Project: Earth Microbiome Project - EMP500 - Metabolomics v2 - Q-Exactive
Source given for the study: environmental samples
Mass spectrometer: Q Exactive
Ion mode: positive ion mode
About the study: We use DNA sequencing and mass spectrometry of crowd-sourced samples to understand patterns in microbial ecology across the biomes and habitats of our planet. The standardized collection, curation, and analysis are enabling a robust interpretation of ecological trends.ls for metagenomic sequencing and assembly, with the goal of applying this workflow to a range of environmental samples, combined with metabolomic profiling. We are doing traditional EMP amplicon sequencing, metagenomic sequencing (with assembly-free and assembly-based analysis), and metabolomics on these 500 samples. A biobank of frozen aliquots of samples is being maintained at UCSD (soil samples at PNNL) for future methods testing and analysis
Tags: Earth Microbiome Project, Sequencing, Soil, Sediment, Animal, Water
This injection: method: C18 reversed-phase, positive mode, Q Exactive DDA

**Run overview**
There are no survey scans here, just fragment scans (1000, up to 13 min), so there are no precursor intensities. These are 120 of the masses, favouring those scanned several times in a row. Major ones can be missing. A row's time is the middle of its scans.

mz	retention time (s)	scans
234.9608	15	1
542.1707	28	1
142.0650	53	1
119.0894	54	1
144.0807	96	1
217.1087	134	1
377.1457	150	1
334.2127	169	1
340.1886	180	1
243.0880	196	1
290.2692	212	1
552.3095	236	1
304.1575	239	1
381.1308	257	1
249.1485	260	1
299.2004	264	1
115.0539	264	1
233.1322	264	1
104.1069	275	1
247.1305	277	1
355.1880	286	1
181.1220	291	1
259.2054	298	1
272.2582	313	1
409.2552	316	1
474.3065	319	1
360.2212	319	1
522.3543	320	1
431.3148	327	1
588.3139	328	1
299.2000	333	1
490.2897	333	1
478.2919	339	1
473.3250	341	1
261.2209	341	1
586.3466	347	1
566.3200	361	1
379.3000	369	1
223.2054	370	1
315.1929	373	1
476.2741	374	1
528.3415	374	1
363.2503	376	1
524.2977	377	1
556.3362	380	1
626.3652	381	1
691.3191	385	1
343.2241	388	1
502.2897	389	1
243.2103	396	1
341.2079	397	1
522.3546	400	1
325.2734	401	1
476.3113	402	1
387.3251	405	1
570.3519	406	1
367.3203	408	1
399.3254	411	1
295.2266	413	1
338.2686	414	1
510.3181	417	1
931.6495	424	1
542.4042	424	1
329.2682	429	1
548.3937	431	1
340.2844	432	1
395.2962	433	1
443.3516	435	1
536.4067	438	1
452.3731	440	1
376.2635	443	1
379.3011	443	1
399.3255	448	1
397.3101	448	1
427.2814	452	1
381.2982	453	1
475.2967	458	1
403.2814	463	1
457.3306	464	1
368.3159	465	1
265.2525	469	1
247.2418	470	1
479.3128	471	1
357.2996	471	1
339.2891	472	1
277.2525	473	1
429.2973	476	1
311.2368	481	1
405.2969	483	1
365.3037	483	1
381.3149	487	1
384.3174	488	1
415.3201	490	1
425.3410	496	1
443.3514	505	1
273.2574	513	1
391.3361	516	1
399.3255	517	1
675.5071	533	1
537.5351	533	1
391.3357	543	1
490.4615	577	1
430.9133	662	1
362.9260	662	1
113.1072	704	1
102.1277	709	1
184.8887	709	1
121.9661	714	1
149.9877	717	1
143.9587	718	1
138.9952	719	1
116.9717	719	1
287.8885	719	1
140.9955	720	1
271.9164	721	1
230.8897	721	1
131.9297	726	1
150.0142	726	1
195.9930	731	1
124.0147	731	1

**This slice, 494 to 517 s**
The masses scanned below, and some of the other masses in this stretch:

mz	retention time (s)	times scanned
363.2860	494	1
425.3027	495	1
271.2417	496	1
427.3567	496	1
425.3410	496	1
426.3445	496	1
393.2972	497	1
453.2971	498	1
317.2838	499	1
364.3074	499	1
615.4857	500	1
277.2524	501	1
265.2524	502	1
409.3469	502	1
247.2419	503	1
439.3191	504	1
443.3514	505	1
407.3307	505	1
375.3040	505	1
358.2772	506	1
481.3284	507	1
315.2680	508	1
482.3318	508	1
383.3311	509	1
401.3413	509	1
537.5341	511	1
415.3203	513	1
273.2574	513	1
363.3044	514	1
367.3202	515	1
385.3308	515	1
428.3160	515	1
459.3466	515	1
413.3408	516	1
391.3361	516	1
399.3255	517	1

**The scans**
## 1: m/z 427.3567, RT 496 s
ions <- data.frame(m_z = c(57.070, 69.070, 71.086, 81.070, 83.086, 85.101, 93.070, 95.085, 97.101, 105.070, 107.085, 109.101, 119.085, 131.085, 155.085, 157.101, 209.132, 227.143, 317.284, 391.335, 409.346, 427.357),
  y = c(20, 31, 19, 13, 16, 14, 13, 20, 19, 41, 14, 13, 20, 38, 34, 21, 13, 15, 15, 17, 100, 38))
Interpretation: Ion formula C29H47O2+; adduct and structure open. Class: Steroids and steroid derivatives.
Ranked candidates for C29H46O2 [M+H]+: Stigmast-4-ene-3,6-dione, CCC(CCC(C)C1CCC2C3CC(=O)C4=CC(=O)CCC4(C)C3CCC12C)C(C)C (6%) | CC(C)CCCC(C)C1CCC2C3CC=C4C(C)(CCC(O)C45CC5)C3C(=O)CC12C (4%) | none of these (90%)
Assigned peaks: m/z 427.357 precursor | m/z 409.346 C29H45O+ | m/z 391.335 C29H43+ | m/z 317.284 C22H37O+ | m/z 227.143 C16H19O+ | m/z 209.132 C16H17+ | m/z 157.101 C12H13+ | m/z 155.085 C12H11+ | m/z 131.085 C10H11+ | m/z 119.085 C9H11+ | m/z 109.101 C8H13+ | m/z 107.085 C8H11+ | m/z 105.070 C8H9+ | m/z 97.101 C7H13+ | m/z 95.085 C7H11+ | m/z 93.070 C7H9+ | m/z 85.101 C6H13+ | m/z 83.086 C6H11+ | m/z 81.070 C6H9+ | m/z 71.086 C5H11+ | m/z 69.070 C5H9+ | m/z 57.070 C4H9+

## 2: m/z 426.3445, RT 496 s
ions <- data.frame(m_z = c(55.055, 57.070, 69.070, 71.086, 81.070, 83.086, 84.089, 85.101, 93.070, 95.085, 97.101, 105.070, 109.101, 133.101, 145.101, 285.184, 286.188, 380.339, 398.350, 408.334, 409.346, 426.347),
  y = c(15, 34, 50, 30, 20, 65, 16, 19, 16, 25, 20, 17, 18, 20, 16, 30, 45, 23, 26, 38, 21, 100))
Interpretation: Ion formula C29H45O2+; adduct and structure open. Class: Steroids and steroid derivatives. What was isolated is the M+1 isotope of that ion.

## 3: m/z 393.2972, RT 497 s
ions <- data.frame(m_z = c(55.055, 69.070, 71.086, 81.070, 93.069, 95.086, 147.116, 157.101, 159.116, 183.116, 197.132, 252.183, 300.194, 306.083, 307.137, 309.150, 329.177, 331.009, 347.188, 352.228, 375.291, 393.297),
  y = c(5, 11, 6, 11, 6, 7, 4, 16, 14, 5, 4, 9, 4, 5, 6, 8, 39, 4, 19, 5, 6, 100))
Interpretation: Tentative composition C22H42NaO4+. This ion alone may not settle the call.

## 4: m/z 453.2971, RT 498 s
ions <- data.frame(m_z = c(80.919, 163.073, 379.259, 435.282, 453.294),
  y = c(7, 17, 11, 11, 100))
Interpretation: Tentative composition C27H42NaO4+. This ion alone may not settle the call.

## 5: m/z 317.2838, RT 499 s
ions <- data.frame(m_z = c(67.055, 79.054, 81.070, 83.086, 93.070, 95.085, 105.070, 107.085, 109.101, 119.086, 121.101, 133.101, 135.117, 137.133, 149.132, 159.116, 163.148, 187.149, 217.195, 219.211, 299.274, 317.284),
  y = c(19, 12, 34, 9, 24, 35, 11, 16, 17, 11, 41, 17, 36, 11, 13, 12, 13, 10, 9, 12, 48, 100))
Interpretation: Ion formula C22H37O+; adduct and structure open.
Assigned peaks: m/z 317.284 precursor | m/z 219.211 C16H27+ | m/z 217.195 C16H25+ | m/z 187.149 C14H19+ | m/z 163.148 C12H19+ | m/z 159.116 C12H15+ | m/z 149.132 C11H17+ | m/z 137.133 C10H17+ | m/z 135.117 C10H15+ | m/z 133.101 C10H13+ | m/z 121.101 C9H13+ | m/z 119.086 C9H11+ | m/z 109.101 C8H13+ | m/z 107.085 C8H11+ | m/z 105.070 C8H9+ | m/z 95.085 C7H11+ | m/z 93.070 C7H9+ | m/z 83.086 C6H11+ | m/z 81.070 C6H9+ | m/z 79.054 C6H7+ | m/z 67.055 C5H7+

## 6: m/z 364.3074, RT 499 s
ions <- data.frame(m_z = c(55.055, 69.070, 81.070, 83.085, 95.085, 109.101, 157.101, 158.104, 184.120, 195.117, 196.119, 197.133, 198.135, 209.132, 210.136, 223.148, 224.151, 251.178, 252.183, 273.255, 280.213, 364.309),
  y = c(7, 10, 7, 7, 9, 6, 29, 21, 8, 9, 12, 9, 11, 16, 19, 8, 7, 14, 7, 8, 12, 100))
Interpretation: Small ions: 157.101 C12H13+, 109.101 C8H13+, 95.085 C7H11+, 83.085 C6H11+, 81.070 C6H9+, 69.070 C5H9+, 55.055 C4H7+. No formula scored well. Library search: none.

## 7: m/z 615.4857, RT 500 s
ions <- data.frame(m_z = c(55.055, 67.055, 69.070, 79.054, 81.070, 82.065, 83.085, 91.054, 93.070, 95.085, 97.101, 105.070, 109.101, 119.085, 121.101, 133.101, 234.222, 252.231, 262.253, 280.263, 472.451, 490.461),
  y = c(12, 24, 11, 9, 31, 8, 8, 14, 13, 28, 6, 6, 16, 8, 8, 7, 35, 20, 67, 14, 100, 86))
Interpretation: Small ions: 133.101 C10H13+, 121.101 C9H13+, 119.085 C9H11+, 109.101 C8H13+, 105.070 C8H9+, 97.101 C7H13+, 95.085 C7H11+, 93.070 C7H9+, 91.054 C7H7+, 83.085 C6H11+, 82.065 C5H8N+, 81.070 C6H9+, 79.054 C6H7+, 69.070 C5H9+, 67.055 C5H7+, 55.055 C4H7+. No formula scored well. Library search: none.

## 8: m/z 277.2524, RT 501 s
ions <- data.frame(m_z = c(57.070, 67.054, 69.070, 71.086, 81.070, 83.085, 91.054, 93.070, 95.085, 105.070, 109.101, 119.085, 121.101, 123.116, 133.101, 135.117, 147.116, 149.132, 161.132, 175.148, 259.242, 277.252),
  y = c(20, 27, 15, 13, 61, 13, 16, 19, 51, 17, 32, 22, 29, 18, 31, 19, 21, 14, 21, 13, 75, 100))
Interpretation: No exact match. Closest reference: FA 18:1 ([M+H-H2O]+ 265.2526), shifted by +12.0000 (+C). (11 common, 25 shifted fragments) Ion formula C19H33O+.
Assigned peaks: m/z 277.252 precursor | m/z 259.242 C19H31+ | m/z 175.148 C13H19+ | m/z 161.132 C12H17+ | m/z 149.132 C11H17+ | m/z 147.116 C11H15+ | m/z 135.117 C10H15+ | m/z 133.101 C10H13+ | m/z 123.116 C9H15+ | m/z 121.101 C9H13+ | m/z 119.085 C9H11+ | m/z 109.101 C8H13+ | m/z 105.070 C8H9+ | m/z 95.085 C7H11+ | m/z 93.070 C7H9+ | m/z 91.054 C7H7+ | m/z 83.085 C6H11+ | m/z 81.070 C6H9+ | m/z 71.086 C5H11+ | m/z 69.070 C5H9+ | m/z 67.054 C5H7+ | m/z 57.070 C4H9+

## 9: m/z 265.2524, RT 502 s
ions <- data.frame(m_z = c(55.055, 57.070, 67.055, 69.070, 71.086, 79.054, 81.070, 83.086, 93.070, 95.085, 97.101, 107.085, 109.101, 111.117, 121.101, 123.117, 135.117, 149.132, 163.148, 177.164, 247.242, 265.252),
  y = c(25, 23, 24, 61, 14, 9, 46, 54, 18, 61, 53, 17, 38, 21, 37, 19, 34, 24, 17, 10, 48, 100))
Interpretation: Ion formula C18H33O+; adduct and structure open. Class: Fatty Acyls.
Assigned peaks: m/z 265.252 precursor | m/z 247.242 C18H31+ | m/z 177.164 C13H21+ | m/z 163.148 C12H19+ | m/z 149.132 C11H17+ | m/z 135.117 C10H15+ | m/z 123.117 C9H15+ | m/z 121.101 C9H13+ | m/z 111.117 C8H15+ | m/z 109.101 C8H13+ | m/z 107.085 C8H11+ | m/z 97.101 C7H13+ | m/z 95.085 C7H11+ | m/z 93.070 C7H9+ | m/z 83.086 C6H11+ | m/z 81.070 C6H9+ | m/z 79.054 C6H7+ | m/z 71.086 C5H11+ | m/z 69.070 C5H9+ | m/z 67.055 C5H7+ | m/z 57.070 C4H9+ | m/z 55.055 C4H7+

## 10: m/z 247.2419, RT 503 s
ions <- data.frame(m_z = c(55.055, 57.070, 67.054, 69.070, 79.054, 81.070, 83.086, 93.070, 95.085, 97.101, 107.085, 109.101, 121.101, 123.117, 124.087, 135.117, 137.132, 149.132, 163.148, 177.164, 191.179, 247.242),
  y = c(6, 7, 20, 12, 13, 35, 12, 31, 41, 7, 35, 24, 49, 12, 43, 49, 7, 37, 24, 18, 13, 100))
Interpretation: Ion formula C18H31+; adduct and structure open.
Assigned peaks: m/z 247.242 precursor | m/z 191.179 C14H23+ | m/z 177.164 C13H21+ | m/z 163.148 C12H19+ | m/z 149.132 C11H17+ | m/z 137.132 C10H17+ | m/z 135.117 C10H15+ | m/z 123.117 C9H15+ | m/z 121.101 C9H13+ | m/z 109.101 C8H13+ | m/z 107.085 C8H11+ | m/z 97.101 C7H13+ | m/z 95.085 C7H11+ | m/z 93.070 C7H9+ | m/z 83.086 C6H11+ | m/z 81.070 C6H9+ | m/z 79.054 C6H7+ | m/z 69.070 C5H9+ | m/z 67.054 C5H7+ | m/z 57.070 C4H9+ | m/z 55.055 C4H7+

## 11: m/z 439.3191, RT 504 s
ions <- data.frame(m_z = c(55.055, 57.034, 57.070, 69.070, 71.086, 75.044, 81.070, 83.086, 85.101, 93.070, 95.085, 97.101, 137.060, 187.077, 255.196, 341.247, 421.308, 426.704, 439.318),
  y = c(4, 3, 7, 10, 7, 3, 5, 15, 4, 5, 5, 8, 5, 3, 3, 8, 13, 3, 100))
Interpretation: Likely formula C29H42O3 ([M+H]+, ion C29H43O3+). This scan alone may not settle the call.
Ranked candidates for C29H42O3 [M+H]+: bis(3,5-ditert-butyl-4-hydroxyphenyl)methanone, CC(C)(C)c1cc(C(=O)c2cc(C(C)(C)C)c(O)c(C(C)(C)C)c2)cc(C(C)(C)C)c1O (25%) | (2,4-ditert-butylphenyl) 3,5-ditert-butyl-4-hydroxybenzoate, CC(C)(C)c1ccc(OC(=O)c2cc(C(C)(C)C)c(O)c(C(C)(C)C)c2)c(C(C)(C)C)c1 (15%) | bis(2,6-ditert-butyl-4-hydroxyphenyl)methanone, CC(C)(C)c1cc(O)cc(C(C)(C)C)c1C(=O)c1c(C(C)(C)C)cc(O)cc1C(C)(C)C (5%) | bis(2,5-ditert-butyl-4-hydroxyphenyl)methanone, CC(C)(C)c1cc(C(=O)c2cc(C(C)(C)C)c(O)cc2C(C)(C)C)c(C(C)(C)C)cc1O (3%) | bis(2,3-ditert-butyl-4-hydroxyphenyl)methanone, CC(C)(C)c1c(O)ccc(C(=O)c2ccc(O)c(C(C)(C)C)c2C(C)(C)C)c1C(C)(C)C (3%) | none of these (49%)
Assigned peaks: m/z 439.318 precursor | m/z 341.247 C23H33O2+ | m/z 255.196 C15H27O3+ | m/z 137.060 C8H9O2+ | m/z 97.101 C7H13+ | m/z 95.085 C7H11+ | m/z 93.070 C7H9+ | m/z 85.101 C6H13+ | m/z 83.086 C6H11+ | m/z 81.070 C6H9+ | m/z 75.044 C3H7O2+ | m/z 71.086 C5H11+ | m/z 69.070 C5H9+ | m/z 57.070 C4H9+ | m/z 57.034 C3H5O+ | m/z 55.055 C4H7+

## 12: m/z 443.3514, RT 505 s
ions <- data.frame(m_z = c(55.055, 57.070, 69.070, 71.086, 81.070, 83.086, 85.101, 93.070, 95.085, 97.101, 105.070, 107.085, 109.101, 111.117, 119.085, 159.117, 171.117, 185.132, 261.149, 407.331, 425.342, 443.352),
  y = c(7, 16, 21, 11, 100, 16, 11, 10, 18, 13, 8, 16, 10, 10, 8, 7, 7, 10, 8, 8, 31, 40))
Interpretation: Likely formula C29H46O3 ([M+H]+, ion C29H47O3+).
Assigned peaks: m/z 443.352 precursor | m/z 425.342 C29H45O2+ | m/z 407.331 C29H43O+ | m/z 261.149 C16H21O3+ | m/z 185.132 C14H17+ | m/z 171.117 C13H15+ | m/z 159.117 C12H15+ | m/z 119.085 C9H11+ | m/z 111.117 C8H15+ | m/z 109.101 C8H13+ | m/z 107.085 C8H11+ | m/z 105.070 C8H9+ | m/z 97.101 C7H13+ | m/z 95.085 C7H11+ | m/z 93.070 C7H9+ | m/z 85.101 C6H13+ | m/z 83.086 C6H11+ | m/z 81.070 C6H9+ | m/z 71.086 C5H11+ | m/z 69.070 C5H9+ | m/z 57.070 C4H9+ | m/z 55.055 C4H7+

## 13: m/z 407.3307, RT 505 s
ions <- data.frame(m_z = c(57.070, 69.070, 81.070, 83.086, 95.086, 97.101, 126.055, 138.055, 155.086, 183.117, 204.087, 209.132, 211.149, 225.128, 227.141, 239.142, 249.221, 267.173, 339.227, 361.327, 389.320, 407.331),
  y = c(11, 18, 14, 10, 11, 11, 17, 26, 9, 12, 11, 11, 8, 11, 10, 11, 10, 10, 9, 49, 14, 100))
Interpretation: Comes out with scan 12, and together they fit one molecule, C29H46O3, as [M+H]+ there and [M+H-2H2O]+ here. So this ion is probably C29H43O+.
Assigned peaks: m/z 407.331 precursor | m/z 389.320 C29H41+ | m/z 267.173 C19H23O+ | m/z 249.221 C17H29O+ | m/z 225.128 C16H17O+ | m/z 211.149 C16H19+ | m/z 209.132 C16H17+ | m/z 183.117 C14H15+ | m/z 155.086 C12H11+ | m/z 97.101 C7H13+ | m/z 95.086 C7H11+ | m/z 83.086 C6H11+ | m/z 81.070 C6H9+ | m/z 69.070 C5H9+ | m/z 57.070 C4H9+

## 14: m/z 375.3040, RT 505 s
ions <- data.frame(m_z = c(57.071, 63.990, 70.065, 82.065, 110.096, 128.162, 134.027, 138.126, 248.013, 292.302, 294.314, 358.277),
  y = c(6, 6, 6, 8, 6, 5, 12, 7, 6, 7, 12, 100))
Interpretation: Ion formula C28H39+; adduct and structure open. This scan alone may not settle the call.

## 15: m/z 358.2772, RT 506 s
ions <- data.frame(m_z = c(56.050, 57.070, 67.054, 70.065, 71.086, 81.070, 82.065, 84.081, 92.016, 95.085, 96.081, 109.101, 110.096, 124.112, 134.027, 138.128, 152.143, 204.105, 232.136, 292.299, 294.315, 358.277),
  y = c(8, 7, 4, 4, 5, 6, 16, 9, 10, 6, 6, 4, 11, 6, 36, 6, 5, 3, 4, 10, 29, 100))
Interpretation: Formula only (level 4): ion C20H40NO2S+; adduct uncertain.
Assigned peaks: m/z 358.277 precursor | m/z 294.315 C20H40N+ | m/z 292.299 C20H38N+ | m/z 232.136 C11H22NO2S+ | m/z 204.105 C9H18NO2S+ | m/z 152.143 C10H18N+ | m/z 138.128 C9H16N+ | m/z 134.027 C4H8NO2S+ | m/z 124.112 C8H14N+ | m/z 110.096 C7H12N+ | m/z 109.101 C8H13+ | m/z 96.081 C6H10N+ | m/z 95.085 C7H11+ | m/z 92.016 C2H6NOS+ | m/z 84.081 C5H10N+ | m/z 82.065 C5H8N+ | m/z 81.070 C6H9+ | m/z 71.086 C5H11+ | m/z 70.065 C4H8N+ | m/z 67.054 C5H7+ | m/z 57.070 C4H9+ | m/z 56.050 C3H6N+

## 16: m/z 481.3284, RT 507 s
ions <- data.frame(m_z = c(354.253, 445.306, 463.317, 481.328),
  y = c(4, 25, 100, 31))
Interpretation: Tentative composition C29H46NaO4+. This ion alone may not settle the call.
Assigned peaks: m/z 481.328 precursor | m/z 463.317 C29H44NaO3+

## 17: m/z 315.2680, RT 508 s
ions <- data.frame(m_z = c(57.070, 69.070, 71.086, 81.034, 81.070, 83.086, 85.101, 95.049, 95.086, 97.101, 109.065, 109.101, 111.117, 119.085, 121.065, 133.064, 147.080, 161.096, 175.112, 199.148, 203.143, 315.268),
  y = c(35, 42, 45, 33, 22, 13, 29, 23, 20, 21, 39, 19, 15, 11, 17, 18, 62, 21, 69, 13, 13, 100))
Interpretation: Tentative composition C22H35O+.
Assigned peaks: m/z 315.268 precursor | m/z 203.143 C14H19O+ | m/z 199.148 C15H19+ | m/z 175.112 C12H15O+ | m/z 161.096 C11H13O+ | m/z 147.080 C10H11O+ | m/z 133.064 C9H9O+ | m/z 121.065 C8H9O+ | m/z 119.085 C9H11+ | m/z 111.117 C8H15+ | m/z 109.101 C8H13+ | m/z 109.065 C7H9O+ | m/z 97.101 C7H13+ | m/z 95.086 C7H11+ | m/z 95.049 C6H7O+ | m/z 85.101 C6H13+ | m/z 83.086 C6H11+ | m/z 81.070 C6H9+ | m/z 81.034 C5H5O+ | m/z 71.086 C5H11+ | m/z 69.070 C5H9+ | m/z 57.070 C4H9+

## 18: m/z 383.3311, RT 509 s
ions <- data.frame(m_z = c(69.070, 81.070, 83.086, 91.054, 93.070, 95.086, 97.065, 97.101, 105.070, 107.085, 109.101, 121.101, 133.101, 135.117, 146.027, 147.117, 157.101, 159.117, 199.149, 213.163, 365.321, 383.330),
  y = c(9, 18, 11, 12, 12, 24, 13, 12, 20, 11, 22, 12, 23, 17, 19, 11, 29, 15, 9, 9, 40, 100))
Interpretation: Ion formula C27H43O+; adduct and structure open. Class: Steroids and steroid derivatives.
Assigned peaks: m/z 383.330 precursor | m/z 213.163 C16H21+ | m/z 199.149 C15H19+ | m/z 159.117 C12H15+ | m/z 157.101 C12H13+ | m/z 147.117 C11H15+ | m/z 135.117 C10H15+ | m/z 133.101 C10H13+ | m/z 121.101 C9H13+ | m/z 109.101 C8H13+ | m/z 107.085 C8H11+ | m/z 105.070 C8H9+ | m/z 97.101 C7H13+ | m/z 97.065 C6H9O+ | m/z 95.086 C7H11+ | m/z 93.070 C7H9+ | m/z 91.054 C7H7+ | m/z 83.086 C6H11+ | m/z 81.070 C6H9+ | m/z 69.070 C5H9+

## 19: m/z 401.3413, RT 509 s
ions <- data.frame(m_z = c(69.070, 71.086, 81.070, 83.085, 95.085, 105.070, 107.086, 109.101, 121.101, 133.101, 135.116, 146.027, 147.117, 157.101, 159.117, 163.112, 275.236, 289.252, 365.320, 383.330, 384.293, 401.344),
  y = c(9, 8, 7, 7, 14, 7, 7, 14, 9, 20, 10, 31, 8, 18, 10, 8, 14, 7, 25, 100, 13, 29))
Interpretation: Likely formula C27H44O2 ([M+H]+, ion C27H45O2+). Class: Steroids and steroid derivatives.
Ranked candidates for C27H44O2 [M+H]+: cholesta-5,7-dien-3beta,25-diol, CC(CCCC(C)(C)O)C1CCC2C3=CC=C4CC(O)CCC4(C)C3CCC21C (5%) | alfacalcidol, C=C1C(=CC=C2CCCC3(C)C2CCC3C(C)CCCC(C)C)CC(O)CC1O (4%) | CC(C)CCCC(C)C1CCC2C3=C(C(=O)CC21C)C1(C)CCC(O)CC1CC3 (4%) | none of these (87%)
Assigned peaks: m/z 401.344 precursor | m/z 383.330 C27H43O+ | m/z 365.320 C27H41+ | m/z 289.252 C20H33O+ | m/z 275.236 C19H31O+ | m/z 163.112 C11H15O+ | m/z 159.117 C12H15+ | m/z 157.101 C12H13+ | m/z 147.117 C11H15+ | m/z 135.116 C10H15+ | m/z 133.101 C10H13+ | m/z 121.101 C9H13+ | m/z 109.101 C8H13+ | m/z 107.086 C8H11+ | m/z 105.070 C8H9+ | m/z 95.085 C7H11+ | m/z 83.085 C6H11+ | m/z 81.070 C6H9+ | m/z 71.086 C5H11+ | m/z 69.070 C5H9+

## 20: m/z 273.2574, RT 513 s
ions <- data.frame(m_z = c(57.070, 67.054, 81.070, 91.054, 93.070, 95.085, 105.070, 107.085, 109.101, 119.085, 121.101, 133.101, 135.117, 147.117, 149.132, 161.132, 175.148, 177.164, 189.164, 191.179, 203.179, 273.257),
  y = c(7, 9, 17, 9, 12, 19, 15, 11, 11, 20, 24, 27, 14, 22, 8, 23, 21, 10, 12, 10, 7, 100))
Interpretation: Ion formula C20H33+; adduct and structure open.
Assigned peaks: m/z 273.257 precursor | m/z 203.179 C15H23+ | m/z 191.179 C14H23+ | m/z 189.164 C14H21+ | m/z 177.164 C13H21+ | m/z 175.148 C13H19+ | m/z 161.132 C12H17+ | m/z 149.132 C11H17+ | m/z 147.117 C11H15+ | m/z 135.117 C10H15+ | m/z 133.101 C10H13+ | m/z 121.101 C9H13+ | m/z 119.085 C9H11+ | m/z 109.101 C8H13+ | m/z 107.085 C8H11+ | m/z 105.070 C8H9+ | m/z 95.085 C7H11+ | m/z 93.070 C7H9+ | m/z 91.054 C7H7+ | m/z 81.070 C6H9+ | m/z 67.054 C5H7+ | m/z 57.070 C4H9+

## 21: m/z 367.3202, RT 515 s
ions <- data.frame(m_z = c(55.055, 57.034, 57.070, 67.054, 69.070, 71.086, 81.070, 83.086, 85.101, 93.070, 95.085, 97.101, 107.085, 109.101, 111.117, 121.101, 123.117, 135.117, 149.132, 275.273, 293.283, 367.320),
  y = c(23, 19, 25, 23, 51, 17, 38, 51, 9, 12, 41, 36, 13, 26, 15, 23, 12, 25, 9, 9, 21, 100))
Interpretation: Ion formula C23H43O3+; adduct and structure open.
Assigned peaks: m/z 367.320 precursor | m/z 293.283 C20H37O+ | m/z 275.273 C20H35+ | m/z 149.132 C11H17+ | m/z 135.117 C10H15+ | m/z 123.117 C9H15+ | m/z 121.101 C9H13+ | m/z 111.117 C8H15+ | m/z 109.101 C8H13+ | m/z 107.085 C8H11+ | m/z 97.101 C7H13+ | m/z 95.085 C7H11+ | m/z 93.070 C7H9+ | m/z 85.101 C6H13+ | m/z 83.086 C6H11+ | m/z 81.070 C6H9+ | m/z 71.086 C5H11+ | m/z 69.070 C5H9+ | m/z 67.054 C5H7+ | m/z 57.070 C4H9+ | m/z 57.034 C3H5O+ | m/z 55.055 C4H7+

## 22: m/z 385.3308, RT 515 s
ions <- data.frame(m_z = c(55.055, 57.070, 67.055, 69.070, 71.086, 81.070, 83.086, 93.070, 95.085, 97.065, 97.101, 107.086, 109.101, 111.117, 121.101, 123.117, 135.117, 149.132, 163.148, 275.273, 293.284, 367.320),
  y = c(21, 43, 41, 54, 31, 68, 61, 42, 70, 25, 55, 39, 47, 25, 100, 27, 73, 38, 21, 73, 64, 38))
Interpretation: Probably MG 20:1, C23H44O4, as [M+H]+.
Assigned peaks: m/z 367.320 C23H43O3+ | m/z 293.284 C20H37O+ | m/z 275.273 C20H35+ | m/z 163.148 C12H19+ | m/z 149.132 C11H17+ | m/z 135.117 C10H15+ | m/z 123.117 C9H15+ | m/z 121.101 C9H13+ | m/z 111.117 C8H15+ | m/z 109.101 C8H13+ | m/z 107.086 C8H11+ | m/z 97.101 C7H13+ | m/z 97.065 C6H9O+ | m/z 95.085 C7H11+ | m/z 93.070 C7H9+ | m/z 83.086 C6H11+ | m/z 81.070 C6H9+ | m/z 71.086 C5H11+ | m/z 69.070 C5H9+ | m/z 67.055 C5H7+ | m/z 57.070 C4H9+ | m/z 55.055 C4H7+

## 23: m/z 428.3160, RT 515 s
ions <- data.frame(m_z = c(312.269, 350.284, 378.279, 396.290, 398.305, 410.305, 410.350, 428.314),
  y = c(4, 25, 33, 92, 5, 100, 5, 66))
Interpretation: Tentative composition C27H42NO3+.
Assigned peaks: m/z 428.314 precursor | m/z 410.305 C27H40NO2+ | m/z 398.305 C26H40NO2+ | m/z 396.290 C26H38NO2+ | m/z 378.279 C26H36NO+ | m/z 350.284 C25H36N+

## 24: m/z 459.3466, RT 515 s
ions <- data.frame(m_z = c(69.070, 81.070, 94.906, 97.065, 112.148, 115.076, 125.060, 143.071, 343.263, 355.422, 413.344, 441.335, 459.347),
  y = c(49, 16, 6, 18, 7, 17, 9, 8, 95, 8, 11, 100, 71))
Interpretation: Ion formula C29H47O4+; adduct and structure open.
Assigned peaks: m/z 459.347 precursor | m/z 441.335 C29H45O3+ | m/z 343.263 C23H35O2+ | m/z 143.071 C7H11O3+ | m/z 125.060 C7H9O2+ | m/z 115.076 C6H11O2+ | m/z 97.065 C6H9O+ | m/z 81.070 C6H9+ | m/z 69.070 C5H9+

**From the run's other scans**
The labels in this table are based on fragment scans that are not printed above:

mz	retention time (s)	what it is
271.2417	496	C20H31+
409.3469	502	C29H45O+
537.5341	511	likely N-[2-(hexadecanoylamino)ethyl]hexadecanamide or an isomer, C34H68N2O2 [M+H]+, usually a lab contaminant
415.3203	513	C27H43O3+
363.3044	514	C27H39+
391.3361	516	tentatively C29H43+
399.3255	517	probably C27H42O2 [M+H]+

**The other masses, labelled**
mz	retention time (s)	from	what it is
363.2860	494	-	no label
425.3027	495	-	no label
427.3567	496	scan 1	C29H47O2+
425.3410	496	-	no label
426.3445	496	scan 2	perhaps an isotope peak of C29H45O2+
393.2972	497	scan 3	tentatively C22H42NaO4+
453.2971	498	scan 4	tentatively C27H42NaO4+
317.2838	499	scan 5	C22H37O+
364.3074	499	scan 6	no label
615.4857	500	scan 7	no label
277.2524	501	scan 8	C19H33O+
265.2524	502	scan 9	C18H33O+
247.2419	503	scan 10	C18H31+
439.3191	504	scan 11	probably C29H42O3 [M+H]+
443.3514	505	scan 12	probably C29H46O3 [M+H]+
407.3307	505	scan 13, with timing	probably [M+H-2H2O]+ of the molecule that gives 443.3514 (C29H46O3)
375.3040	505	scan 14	probably C28H39+
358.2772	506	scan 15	C20H40NO2S+
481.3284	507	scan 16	tentatively C29H46NaO4+
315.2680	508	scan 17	tentatively C22H35O+
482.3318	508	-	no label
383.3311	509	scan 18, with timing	probably [M+H-H2O]+ of the molecule that gives 401.3413 (C27H44O2)
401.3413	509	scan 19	probably C27H44O2 [M+H]+
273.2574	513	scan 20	C20H33+
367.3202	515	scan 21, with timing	probably [M+H-H2O]+ of the molecule that gives 385.3308 (likely MG 20:1)
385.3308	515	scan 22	likely MG 20:1, C23H44O4 [M+H]+
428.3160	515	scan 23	tentatively C27H42NO3+
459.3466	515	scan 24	C29H47O4+
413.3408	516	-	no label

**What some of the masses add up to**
- At 505 s, 2 masses probably come from one molecule, C29H46O3: 443.3514 [M+H]+ and 407.3307 [M+H-2H2O]+.
- At 509 s, 2 masses probably come from one molecule, C27H44O2: 401.3413 [M+H]+ and 383.3311 [M+H-H2O]+.
- At 515 s, 2 masses probably come from one molecule, likely MG 20:1 (C23H44O4): 385.3308 [M+H]+ and 367.3202 [M+H-H2O]+.